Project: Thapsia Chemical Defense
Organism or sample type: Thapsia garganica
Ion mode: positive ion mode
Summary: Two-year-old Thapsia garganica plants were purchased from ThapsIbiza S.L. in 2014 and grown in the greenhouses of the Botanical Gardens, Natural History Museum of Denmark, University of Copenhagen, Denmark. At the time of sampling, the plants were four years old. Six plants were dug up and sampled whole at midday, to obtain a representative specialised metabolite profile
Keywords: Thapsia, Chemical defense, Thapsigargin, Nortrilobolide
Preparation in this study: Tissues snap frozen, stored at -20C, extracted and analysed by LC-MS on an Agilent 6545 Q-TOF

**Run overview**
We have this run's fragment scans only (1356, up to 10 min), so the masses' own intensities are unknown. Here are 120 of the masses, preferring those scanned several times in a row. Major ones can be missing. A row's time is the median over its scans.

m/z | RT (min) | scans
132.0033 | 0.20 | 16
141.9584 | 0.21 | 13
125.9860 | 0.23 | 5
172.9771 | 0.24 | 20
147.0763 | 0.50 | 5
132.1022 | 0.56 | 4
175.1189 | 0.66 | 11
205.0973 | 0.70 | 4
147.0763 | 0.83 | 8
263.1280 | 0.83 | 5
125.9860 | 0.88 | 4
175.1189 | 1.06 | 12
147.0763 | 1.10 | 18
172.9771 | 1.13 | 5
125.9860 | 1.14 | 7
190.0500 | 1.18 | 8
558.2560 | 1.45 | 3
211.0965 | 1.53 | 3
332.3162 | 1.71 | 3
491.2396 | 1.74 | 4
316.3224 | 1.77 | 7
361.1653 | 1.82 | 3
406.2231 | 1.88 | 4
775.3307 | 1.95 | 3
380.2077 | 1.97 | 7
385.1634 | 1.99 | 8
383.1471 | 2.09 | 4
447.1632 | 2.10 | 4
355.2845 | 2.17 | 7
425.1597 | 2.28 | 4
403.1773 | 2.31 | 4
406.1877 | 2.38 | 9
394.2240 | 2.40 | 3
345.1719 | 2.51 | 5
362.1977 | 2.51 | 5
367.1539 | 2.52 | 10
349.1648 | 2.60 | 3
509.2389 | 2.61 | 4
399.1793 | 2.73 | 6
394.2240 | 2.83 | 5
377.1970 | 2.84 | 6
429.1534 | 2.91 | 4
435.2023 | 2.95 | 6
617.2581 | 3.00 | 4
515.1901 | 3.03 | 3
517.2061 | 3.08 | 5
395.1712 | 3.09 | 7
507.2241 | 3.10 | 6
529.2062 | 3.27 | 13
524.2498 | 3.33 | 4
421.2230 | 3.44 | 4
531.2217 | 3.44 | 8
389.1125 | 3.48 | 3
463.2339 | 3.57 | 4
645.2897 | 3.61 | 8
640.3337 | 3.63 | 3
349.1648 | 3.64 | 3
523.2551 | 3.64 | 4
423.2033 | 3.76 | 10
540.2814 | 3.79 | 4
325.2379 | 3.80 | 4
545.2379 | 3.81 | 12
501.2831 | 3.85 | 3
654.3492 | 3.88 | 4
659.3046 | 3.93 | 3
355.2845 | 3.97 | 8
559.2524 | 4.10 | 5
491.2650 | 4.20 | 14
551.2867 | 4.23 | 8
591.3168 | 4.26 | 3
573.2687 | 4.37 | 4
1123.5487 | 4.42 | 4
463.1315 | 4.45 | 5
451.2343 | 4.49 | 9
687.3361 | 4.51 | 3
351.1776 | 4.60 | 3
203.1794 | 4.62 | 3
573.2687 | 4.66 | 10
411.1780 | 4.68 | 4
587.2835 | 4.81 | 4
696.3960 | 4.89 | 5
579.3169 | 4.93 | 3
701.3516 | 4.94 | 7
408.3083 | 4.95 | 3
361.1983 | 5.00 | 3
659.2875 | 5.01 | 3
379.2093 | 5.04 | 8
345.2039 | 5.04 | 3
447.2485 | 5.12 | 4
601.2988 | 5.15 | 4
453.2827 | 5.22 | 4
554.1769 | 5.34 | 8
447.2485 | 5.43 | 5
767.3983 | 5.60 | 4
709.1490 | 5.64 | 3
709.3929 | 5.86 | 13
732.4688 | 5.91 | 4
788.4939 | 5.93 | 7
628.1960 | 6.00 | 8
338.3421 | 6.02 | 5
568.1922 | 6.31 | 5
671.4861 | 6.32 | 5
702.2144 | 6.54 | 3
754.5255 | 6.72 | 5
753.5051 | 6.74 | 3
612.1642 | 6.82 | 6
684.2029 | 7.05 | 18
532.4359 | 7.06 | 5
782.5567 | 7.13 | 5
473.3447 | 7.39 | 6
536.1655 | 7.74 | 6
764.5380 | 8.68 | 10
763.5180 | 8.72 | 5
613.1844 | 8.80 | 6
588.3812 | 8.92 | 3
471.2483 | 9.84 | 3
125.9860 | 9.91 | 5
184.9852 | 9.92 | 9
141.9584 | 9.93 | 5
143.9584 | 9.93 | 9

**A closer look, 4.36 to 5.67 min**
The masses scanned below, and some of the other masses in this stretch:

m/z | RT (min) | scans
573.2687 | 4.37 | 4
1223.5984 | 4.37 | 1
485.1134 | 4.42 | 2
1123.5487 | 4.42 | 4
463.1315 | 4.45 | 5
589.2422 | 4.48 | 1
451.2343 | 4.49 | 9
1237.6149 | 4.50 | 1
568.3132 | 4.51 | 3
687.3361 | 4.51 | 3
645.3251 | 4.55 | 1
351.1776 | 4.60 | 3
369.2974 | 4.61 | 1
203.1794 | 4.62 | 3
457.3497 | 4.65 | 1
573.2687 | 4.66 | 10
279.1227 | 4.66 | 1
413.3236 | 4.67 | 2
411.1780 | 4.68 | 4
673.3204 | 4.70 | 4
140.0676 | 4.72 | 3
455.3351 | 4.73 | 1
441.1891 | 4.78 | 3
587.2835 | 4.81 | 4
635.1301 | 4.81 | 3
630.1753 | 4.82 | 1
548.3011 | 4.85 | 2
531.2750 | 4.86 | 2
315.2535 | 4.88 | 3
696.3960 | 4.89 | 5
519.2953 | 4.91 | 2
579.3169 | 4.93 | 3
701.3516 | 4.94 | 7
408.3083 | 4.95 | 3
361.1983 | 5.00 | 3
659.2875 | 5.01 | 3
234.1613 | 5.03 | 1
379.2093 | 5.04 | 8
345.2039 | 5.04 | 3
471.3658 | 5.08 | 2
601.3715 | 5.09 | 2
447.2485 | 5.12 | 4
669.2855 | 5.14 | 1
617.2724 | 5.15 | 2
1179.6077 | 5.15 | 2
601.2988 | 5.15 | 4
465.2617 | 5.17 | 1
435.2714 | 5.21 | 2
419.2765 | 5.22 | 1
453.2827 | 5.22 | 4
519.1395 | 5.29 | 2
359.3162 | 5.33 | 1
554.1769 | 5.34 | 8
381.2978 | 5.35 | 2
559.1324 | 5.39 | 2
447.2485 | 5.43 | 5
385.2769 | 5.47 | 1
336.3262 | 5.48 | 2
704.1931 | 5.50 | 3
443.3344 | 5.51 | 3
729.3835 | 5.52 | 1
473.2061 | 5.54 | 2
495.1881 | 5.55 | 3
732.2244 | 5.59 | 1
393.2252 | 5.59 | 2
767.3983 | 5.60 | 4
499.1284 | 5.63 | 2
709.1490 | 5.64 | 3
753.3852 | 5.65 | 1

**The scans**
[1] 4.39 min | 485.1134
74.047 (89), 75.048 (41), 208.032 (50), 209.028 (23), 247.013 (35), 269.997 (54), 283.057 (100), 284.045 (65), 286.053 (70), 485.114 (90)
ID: Best ion formula, uncertain: C23H21F3N2NaO3S+. Another ion of the same compound would help confirm this.

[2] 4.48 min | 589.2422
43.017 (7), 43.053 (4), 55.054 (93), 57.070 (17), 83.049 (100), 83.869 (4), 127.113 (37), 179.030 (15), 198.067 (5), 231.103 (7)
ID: Likely formula C29H42O10 ([M+K]+, ion C29H42KO10+). Another ion of the same compound would help confirm this.

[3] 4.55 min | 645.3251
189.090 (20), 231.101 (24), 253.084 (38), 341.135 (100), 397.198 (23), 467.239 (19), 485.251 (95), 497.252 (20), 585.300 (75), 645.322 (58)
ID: Likely formula C33H50O11 ([M+Na]+, ion C33H50NaO11+). Class: Carboxylic acids and derivatives.
Ranked candidates for C33H50O11 [M+Na]+: CC=C(C)C(=O)OC1C(C)=C2C(C1OC(=O)CCCCCCC)C(C)(OC(C)=O)CC(OC(=O)CCC)C1(O)CC(O)OC21 (in silico) (6%); CC=C(C)C(=O)OC1C(C)=C2C(C1OC(=O)CCCCCCC)C(C)(OC(C)=O)CC(OC(=O)CCC)C1(O)C(O)COC21 (in silico) (4%); something else (90%)

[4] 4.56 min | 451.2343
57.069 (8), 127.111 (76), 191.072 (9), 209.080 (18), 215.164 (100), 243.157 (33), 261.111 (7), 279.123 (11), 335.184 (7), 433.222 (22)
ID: Neutral losses: H2O to 433.222. Fragments with one fitting formula: 57.069 C4H9+. Formula candidates: C25H31N4O4+, score 0.52. The first would be C25H30N4O4 as [M+H]+. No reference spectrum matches.

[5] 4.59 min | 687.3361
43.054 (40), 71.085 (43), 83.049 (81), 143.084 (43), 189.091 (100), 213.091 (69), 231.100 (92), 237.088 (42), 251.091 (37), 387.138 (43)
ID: Best ion formula, uncertain: C35H52NaO12+. This scan alone may not settle the call.

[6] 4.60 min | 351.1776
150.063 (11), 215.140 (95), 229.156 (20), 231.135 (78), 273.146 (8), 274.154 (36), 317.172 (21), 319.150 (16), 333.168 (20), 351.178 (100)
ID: Neutral losses: H2O to 333.168, CH4O to 319.150. Assigned ions: 231.135 C13H20NaO2+, 215.140 C13H20NaO+. Likely formula C17H28O6 ([M+Na]+, ion C17H28NaO6+).

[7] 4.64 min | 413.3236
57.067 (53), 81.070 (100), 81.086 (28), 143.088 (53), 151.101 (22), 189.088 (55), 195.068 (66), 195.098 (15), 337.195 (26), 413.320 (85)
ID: Best ion formula, uncertain: C22H46NaO5+. This scan alone may not settle the call.

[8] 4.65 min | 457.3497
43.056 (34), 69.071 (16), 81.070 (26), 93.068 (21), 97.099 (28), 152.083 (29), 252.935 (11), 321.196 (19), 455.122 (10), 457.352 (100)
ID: Best ion formula, uncertain: C24H50NaO6+. Another ion of the same compound would help confirm this.

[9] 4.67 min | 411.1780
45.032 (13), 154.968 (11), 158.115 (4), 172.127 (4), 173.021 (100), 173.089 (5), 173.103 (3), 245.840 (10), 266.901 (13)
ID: Best ion formula, uncertain: C22H28NaO6+.

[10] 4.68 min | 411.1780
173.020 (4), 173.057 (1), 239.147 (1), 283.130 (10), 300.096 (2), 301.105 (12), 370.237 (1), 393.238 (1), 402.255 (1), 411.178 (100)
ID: Likely formula C22H28O6 ([M+Na]+, ion C22H28NaO6+).

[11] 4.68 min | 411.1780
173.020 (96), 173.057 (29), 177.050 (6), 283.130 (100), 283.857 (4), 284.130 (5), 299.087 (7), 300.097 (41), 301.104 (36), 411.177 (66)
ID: Likely formula C22H28O6 ([M+Na]+, ion C22H28NaO6+).

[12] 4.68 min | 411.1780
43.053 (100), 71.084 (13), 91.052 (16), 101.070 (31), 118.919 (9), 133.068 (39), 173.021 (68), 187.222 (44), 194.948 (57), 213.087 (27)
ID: Best ion formula, uncertain: C22H28NaO6+.

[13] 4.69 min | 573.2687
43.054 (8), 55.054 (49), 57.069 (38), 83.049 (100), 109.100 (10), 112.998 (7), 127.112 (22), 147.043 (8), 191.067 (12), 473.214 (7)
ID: Assigned ions: 83.049 C5H7O+, 57.069 C4H9+, 55.054 C4H7+. Likely Neohelmanthicin B, CC=C(C)C(=O)OC(c1cc(OC)c2c(c1)OCO2)C(C)OC(=O)C(C)(O)C(C)OC(=O)CCCCCCC (C29H42O10, [M+Na]+).
Ranked candidates for C29H42O10 [M+Na]+: Neohelmanthicin B, CC=C(C)C(=O)OC(c1cc(OC)c2c(c1)OCO2)C(C)OC(=O)C(C)(O)C(C)OC(=O)CCCCCCC (74%); something else (26%)

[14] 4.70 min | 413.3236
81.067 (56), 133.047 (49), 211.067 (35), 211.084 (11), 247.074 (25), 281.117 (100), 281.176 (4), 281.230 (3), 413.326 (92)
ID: Best ion formula, uncertain: C22H46NaO5+. This scan alone may not settle the call.

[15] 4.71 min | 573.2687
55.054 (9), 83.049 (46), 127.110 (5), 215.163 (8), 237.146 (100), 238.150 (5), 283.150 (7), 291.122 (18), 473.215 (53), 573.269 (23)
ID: Peaks explained: 291.122 C16H19O5+, 237.146 C12H22NaO3+, 83.049 C5H7O+, 55.054 C4H7+. Likely Neohelmanthicin B, CC=C(C)C(=O)OC(c1cc(OC)c2c(c1)OCO2)C(C)OC(=O)C(C)(O)C(C)OC(=O)CCCCCCC (C29H42O10, [M+Na]+). Class: Benzodioxoles.
Ranked candidates for C29H42O10 [M+Na]+: Neohelmanthicin B, CC=C(C)C(=O)OC(c1cc(OC)c2c(c1)OCO2)C(C)OC(=O)C(C)(O)C(C)OC(=O)CCCCCCC (71%); something else (29%)

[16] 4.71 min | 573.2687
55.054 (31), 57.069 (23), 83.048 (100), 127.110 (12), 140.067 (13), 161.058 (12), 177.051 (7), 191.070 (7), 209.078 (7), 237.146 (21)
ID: Likely Neohelmanthicin B, CC=C(C)C(=O)OC(c1cc(OC)c2c(c1)OCO2)C(C)OC(=O)C(C)(O)C(C)OC(=O)CCCCCCC (C29H42O10, [M+Na]+).
Ranked candidates for C29H42O10 [M+Na]+: Neohelmanthicin B, CC=C(C)C(=O)OC(c1cc(OC)c2c(c1)OCO2)C(C)OC(=O)C(C)(O)C(C)OC(=O)CCCCCCC (75%); something else (25%)

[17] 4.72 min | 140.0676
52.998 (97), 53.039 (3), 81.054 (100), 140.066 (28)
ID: Best ion formula, uncertain: C5H11NNaO2+.
Ranked candidates for C5H11NO2 [M+Na]+: Isovaline, CCC(C)(N)C(=O)O (41%); something else (59%)

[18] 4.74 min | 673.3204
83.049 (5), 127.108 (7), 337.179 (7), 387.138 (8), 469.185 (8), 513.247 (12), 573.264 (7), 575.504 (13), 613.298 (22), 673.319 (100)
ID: Neutral losses: C2H4O2 to 613.298. Best ion formula, uncertain: C34H50NaO12+.

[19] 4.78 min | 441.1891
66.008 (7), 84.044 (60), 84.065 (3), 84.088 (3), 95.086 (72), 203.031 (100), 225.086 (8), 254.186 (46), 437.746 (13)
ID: Fragments with one fitting formula: 95.086 C7H11+, 84.044 C4H6NO+. Often a marker: 84.044 (glutamate or glutamine fragment); isomers are possible. Formula: undetermined. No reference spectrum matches.

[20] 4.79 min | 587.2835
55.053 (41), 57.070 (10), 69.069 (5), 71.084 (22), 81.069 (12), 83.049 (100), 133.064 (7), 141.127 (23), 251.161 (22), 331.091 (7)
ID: Assigned product ions: 141.127 C9H17O+, 83.049 C5H7O+, 71.084 C5H11+, 55.053 C4H7+. Likely formula C30H44O10 ([M+Na]+, ion C30H44NaO10+).
Ranked candidates for C30H44O10 [M+Na]+: CC=C(C)C(=O)OC(c1cc(OC)c2c(c1)OCO2)C(C)OC(=O)C(C)(O)C(C)OC(=O)CCCCCCCC (in silico) (15%); something else (85%)

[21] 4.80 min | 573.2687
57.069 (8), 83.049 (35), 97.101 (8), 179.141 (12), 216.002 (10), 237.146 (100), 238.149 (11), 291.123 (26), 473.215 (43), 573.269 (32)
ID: Assigned ions: 291.123 C16H19O5+, 179.141 C10H20NaO+, 83.049 C5H7O+, 57.069 C4H9+. [M+Na]+ of C29H42O10; best candidate, uncertain: Neohelmanthicin B, CC=C(C)C(=O)OC(c1cc(OC)c2c(c1)OCO2)C(C)OC(=O)C(C)(O)C(C)OC(=O)CCCCCCC. Class: Benzodioxoles.
Ranked candidates for C29H42O10 [M+Na]+: Neohelmanthicin B, CC=C(C)C(=O)OC(c1cc(OC)c2c(c1)OCO2)C(C)OC(=O)C(C)(O)C(C)OC(=O)CCCCCCC (69%); something else (31%)

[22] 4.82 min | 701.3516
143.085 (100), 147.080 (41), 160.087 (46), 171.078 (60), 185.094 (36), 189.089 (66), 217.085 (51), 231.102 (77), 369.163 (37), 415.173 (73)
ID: Best ion formula, uncertain: C36H54NaO12+. This scan alone may not settle the call.

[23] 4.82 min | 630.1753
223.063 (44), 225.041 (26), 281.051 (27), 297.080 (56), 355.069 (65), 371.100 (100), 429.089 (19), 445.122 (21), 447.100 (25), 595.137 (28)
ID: Neutral losses: H2O + NH3 to 595.137. Formula: undetermined. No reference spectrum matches.

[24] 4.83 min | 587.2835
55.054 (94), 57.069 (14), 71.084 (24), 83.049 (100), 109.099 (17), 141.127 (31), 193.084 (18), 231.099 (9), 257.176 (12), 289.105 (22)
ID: Likely formula C30H44O10 ([M+Na]+, ion C30H44NaO10+).
Ranked candidates for C30H44O10 [M+Na]+: CC=C(C)C(=O)OC(c1cc(OC)c2c(c1)OCO2)C(C)OC(=O)C(C)(O)C(C)OC(=O)CCCCCCCC (in silico) (15%); something else (85%)

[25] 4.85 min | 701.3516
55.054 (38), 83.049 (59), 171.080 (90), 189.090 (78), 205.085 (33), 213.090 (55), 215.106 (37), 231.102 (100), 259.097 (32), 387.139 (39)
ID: Best ion formula, uncertain: C36H54NaO12+. This scan alone may not settle the call.

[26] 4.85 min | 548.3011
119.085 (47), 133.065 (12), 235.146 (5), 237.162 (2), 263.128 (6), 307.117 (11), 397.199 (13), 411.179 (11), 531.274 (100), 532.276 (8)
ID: Neutral losses: NH3 to 531.274. Likely formula C33H38O6 ([M+NH4]+, ion C33H42NO6+).

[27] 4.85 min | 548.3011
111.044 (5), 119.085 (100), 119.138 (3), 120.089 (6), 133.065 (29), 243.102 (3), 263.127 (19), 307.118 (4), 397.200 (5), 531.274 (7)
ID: Likely formula C33H38O6 ([M+NH4]+, ion C33H42NO6+). This scan alone may not settle the call.

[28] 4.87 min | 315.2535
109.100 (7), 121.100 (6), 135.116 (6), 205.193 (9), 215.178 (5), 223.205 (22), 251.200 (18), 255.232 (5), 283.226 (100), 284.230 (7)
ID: Assigned product ions: 283.226 C17H31O3+, 223.205 C15H27O+. Likely formula C18H34O4 ([M+H]+, ion C18H35O4+). Class: Fatty Acyls.
Ranked candidates for C18H34O4 [M+H]+: Dimethyl hexadecanedioate, COC(=O)CCCCCCCCCCCCCCC(=O)OC (48%); something else (52%)

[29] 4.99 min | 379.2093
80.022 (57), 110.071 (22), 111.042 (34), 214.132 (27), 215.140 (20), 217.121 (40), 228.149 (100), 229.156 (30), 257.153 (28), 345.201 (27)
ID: Likely formula C19H32O6 ([M+Na]+, ion C19H32NaO6+).

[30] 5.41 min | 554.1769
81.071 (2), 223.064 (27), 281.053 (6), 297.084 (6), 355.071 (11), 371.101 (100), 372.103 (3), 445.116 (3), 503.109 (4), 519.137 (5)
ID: Likely siloxane background ion.

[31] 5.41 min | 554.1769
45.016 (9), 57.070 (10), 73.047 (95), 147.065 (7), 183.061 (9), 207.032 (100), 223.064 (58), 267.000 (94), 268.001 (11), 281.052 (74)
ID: Likely siloxane background ion.

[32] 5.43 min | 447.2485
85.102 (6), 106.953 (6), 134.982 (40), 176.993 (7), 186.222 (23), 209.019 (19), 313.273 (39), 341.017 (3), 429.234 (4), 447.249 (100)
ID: Assigned ions: 313.273 C19H37O3+, 209.019 C4H11NaO6P+, 134.982 CH5NaO4P+, 106.953 CO4P+. Tentatively CCCCCCCCCCCCCCCC(=O)OCC(O)COP(=O)(O)OC or a related isomer (C20H41O7P, [M+Na]+). Class: Glycerophospholipids.
Ranked candidates for C20H41O7P [M+Na]+: CCCCCCCCCCCCCCCC(=O)OCC(O)COP(=O)(O)OC (35%); CCCCCCCCCCCCCCCC(=O)OC(CO)COP(=O)(O)OC (in silico) (4%); something else (61%)

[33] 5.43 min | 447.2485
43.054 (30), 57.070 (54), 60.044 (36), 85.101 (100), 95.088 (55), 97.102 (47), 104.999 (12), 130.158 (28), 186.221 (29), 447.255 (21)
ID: Tentatively CCCCCCCCCCCCCCCC(=O)OCC(O)COP(=O)(O)OC or a related isomer (C20H41O7P, [M+Na]+). Class: Glycerophospholipids. This scan alone may not settle the call.

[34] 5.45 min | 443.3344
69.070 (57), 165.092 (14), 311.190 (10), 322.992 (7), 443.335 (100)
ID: Best ion formula, uncertain: C23H48NaO6+. This scan alone may not settle the call.
Ranked candidates for C23H48O6 [M+Na]+: 2-[2-[2-[2-(2-tridecoxyethoxy)ethoxy]ethoxy]ethoxy]ethanol, CCCCCCCCCCCCCOCCOCCOCCOCCOCCO (18%); CC(C)CCCCCCCCCCOCCOCCOCCOCCOCCO (3%); something else (79%)

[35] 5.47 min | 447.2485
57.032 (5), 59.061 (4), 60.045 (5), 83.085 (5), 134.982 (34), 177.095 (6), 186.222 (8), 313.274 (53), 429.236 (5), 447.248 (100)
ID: Tentatively CCCCCCCCCCCCCCCC(=O)OCC(O)COP(=O)(O)OC or a related isomer (C20H41O7P, [M+Na]+). Class: Glycerophospholipids. This scan alone may not settle the call.

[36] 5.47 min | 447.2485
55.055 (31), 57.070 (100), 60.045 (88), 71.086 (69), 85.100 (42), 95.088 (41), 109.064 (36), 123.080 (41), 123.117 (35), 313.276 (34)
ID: Tentatively CCCCCCCCCCCCCCCC(=O)OCC(O)COP(=O)(O)OC or a related isomer (C20H41O7P, [M+Na]+). Class: Glycerophospholipids. This scan alone may not settle the call.

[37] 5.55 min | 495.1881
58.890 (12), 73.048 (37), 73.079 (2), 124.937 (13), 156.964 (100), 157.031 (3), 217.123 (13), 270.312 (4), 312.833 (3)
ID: Best ion formula, uncertain: C21H38KNaO7P+. Another ion of the same compound would help confirm this. Some main peaks are unassigned, so the spectrum may be mixed.

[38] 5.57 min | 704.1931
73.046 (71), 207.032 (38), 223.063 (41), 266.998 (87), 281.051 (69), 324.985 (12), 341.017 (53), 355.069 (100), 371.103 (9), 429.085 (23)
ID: Formula: undetermined. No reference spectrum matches.

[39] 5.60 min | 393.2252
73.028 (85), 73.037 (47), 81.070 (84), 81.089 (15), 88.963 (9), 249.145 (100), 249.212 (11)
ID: Best ion formula, uncertain: C20H34NaO6+. This scan alone may not settle the call.

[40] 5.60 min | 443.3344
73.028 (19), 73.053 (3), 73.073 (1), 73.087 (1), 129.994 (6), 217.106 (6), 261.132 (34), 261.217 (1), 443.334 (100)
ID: Best ion formula, uncertain: C23H48NaO6+.
Ranked candidates for C23H48O6 [M+Na]+: 2-[2-[2-[2-(2-tridecoxyethoxy)ethoxy]ethoxy]ethoxy]ethanol, CCCCCCCCCCCCCOCCOCCOCCOCCOCCO (12%); something else (88%)

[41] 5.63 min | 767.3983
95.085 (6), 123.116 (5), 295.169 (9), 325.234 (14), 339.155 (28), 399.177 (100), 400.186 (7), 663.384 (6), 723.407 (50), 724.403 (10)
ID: Neutral losses: CO2 to 723.407. Fragments with one fitting formula: 123.116 C9H15+, 95.085 C7H11+. Formula: undetermined. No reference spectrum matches.

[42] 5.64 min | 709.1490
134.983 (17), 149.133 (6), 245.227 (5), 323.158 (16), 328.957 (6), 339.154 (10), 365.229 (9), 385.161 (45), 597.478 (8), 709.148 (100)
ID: Fragments with one fitting formula: 149.133 C11H17+. Formula: undetermined. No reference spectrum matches.

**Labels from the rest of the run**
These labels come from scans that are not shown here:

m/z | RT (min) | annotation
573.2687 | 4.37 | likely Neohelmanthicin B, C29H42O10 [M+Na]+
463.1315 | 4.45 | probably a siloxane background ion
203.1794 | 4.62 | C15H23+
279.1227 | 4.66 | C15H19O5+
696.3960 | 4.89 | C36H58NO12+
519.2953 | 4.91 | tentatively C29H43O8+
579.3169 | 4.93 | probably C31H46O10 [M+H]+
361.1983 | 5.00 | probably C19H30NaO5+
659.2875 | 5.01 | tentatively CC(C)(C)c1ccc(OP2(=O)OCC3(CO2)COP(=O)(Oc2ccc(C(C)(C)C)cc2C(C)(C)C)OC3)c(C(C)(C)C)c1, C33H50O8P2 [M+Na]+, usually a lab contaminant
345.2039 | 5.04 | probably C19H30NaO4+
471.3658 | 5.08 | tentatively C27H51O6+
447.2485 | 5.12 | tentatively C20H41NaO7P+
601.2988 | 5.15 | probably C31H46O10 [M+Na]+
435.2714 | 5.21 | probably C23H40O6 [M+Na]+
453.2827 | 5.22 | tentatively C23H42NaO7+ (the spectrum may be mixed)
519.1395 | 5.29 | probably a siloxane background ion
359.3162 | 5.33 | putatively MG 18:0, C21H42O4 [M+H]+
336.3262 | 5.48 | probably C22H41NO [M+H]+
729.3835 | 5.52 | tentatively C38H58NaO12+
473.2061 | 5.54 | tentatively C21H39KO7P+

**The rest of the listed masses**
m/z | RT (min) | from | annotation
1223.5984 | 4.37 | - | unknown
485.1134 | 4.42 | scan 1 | tentatively C23H21F3N2NaO3S+
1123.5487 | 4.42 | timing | probably [2M+Na]+ of the molecule that gives 573.2687 (likely Neohelmanthicin B)
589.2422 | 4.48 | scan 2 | probably C29H42O10 [M+K]+
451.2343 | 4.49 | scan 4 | unknown
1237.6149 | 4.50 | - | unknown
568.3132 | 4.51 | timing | probably [M+NH4]+ of the molecule that gives 589.2422 (C29H42O10)
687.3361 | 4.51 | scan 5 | tentatively C35H52NaO12+
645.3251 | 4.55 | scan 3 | probably C33H50O11 [M+Na]+
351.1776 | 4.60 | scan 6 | probably C17H28O6 [M+Na]+
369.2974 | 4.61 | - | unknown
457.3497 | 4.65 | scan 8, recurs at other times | tentatively C24H50NaO6+ (perhaps background, or a peak's tail)
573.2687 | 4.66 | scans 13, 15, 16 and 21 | likely Neohelmanthicin B, C29H42O10 [M+Na]+
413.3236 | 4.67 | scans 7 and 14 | tentatively C22H46NaO5+
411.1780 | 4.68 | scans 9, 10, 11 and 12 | probably C22H28O6 [M+Na]+
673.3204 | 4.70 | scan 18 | tentatively C34H50NaO12+
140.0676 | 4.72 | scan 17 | tentatively C5H11NNaO2+
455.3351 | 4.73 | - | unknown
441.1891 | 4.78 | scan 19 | unknown
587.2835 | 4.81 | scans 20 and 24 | probably C30H44O10 [M+Na]+
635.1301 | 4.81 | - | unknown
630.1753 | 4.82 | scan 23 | unknown
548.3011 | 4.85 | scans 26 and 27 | probably C33H38O6 [M+NH4]+
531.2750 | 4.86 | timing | probably [M+H]+ of the molecule that gives 548.3011 (C33H38O6)
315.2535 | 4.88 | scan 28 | probably C18H34O4 [M+H]+
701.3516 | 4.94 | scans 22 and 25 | tentatively C36H54NaO12+
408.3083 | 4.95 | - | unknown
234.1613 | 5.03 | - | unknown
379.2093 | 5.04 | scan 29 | probably C19H32O6 [M+Na]+
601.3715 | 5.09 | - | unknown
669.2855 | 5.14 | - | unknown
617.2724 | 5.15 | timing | probably [M+K]+ of the molecule that gives 601.2988 (C31H46O10)
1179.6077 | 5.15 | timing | probably [2M+Na]+ of the molecule that gives 601.2988 (C31H46O10)
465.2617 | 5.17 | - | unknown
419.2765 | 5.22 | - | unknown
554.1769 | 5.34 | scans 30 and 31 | probably a siloxane background ion
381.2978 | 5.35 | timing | probably [M+Na]+ of the molecule that gives 359.3162 (putatively MG 18:0)
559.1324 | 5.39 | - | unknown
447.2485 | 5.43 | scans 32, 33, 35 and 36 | tentatively CCCCCCCCCCCCCCCC(=O)OCC(O)COP(=O)(O)OC or an isomer, C20H41O7P [M+Na]+
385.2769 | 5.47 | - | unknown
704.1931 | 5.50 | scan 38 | unknown
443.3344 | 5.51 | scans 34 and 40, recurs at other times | tentatively C23H48NaO6+ (perhaps background, or a peak's tail)
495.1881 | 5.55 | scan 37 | tentatively C21H38KNaO7P+ (the spectrum may be mixed)
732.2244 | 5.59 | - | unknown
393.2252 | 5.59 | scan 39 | tentatively C20H34NaO6+
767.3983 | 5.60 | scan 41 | unknown
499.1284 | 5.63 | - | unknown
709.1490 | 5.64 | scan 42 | unknown
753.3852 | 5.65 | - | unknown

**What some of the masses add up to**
- At 4.37 min, 2 masses probably come from one molecule, likely Neohelmanthicin B (C29H42O10): 573.2687 [M+Na]+ and 1123.5487 [2M+Na]+.
- At 4.48 min, 2 masses probably come from one molecule, C29H42O10: 589.2422 [M+K]+ and 568.3132 [M+NH4]+.
- At 4.85 min, 2 masses probably come from one molecule, C33H38O6: 548.3011 [M+NH4]+ and 531.2750 [M+H]+.
- At 5.15 min, 3 masses probably come from one molecule, C31H46O10: 601.2988 [M+Na]+, 617.2724 [M+K]+ and 1179.6077 [2M+Na]+.
- At 5.33 min, 2 masses probably come from one molecule, putatively MG 18:0 (C21H42O4): 359.3162 [M+H]+ and 381.2978 [M+Na]+.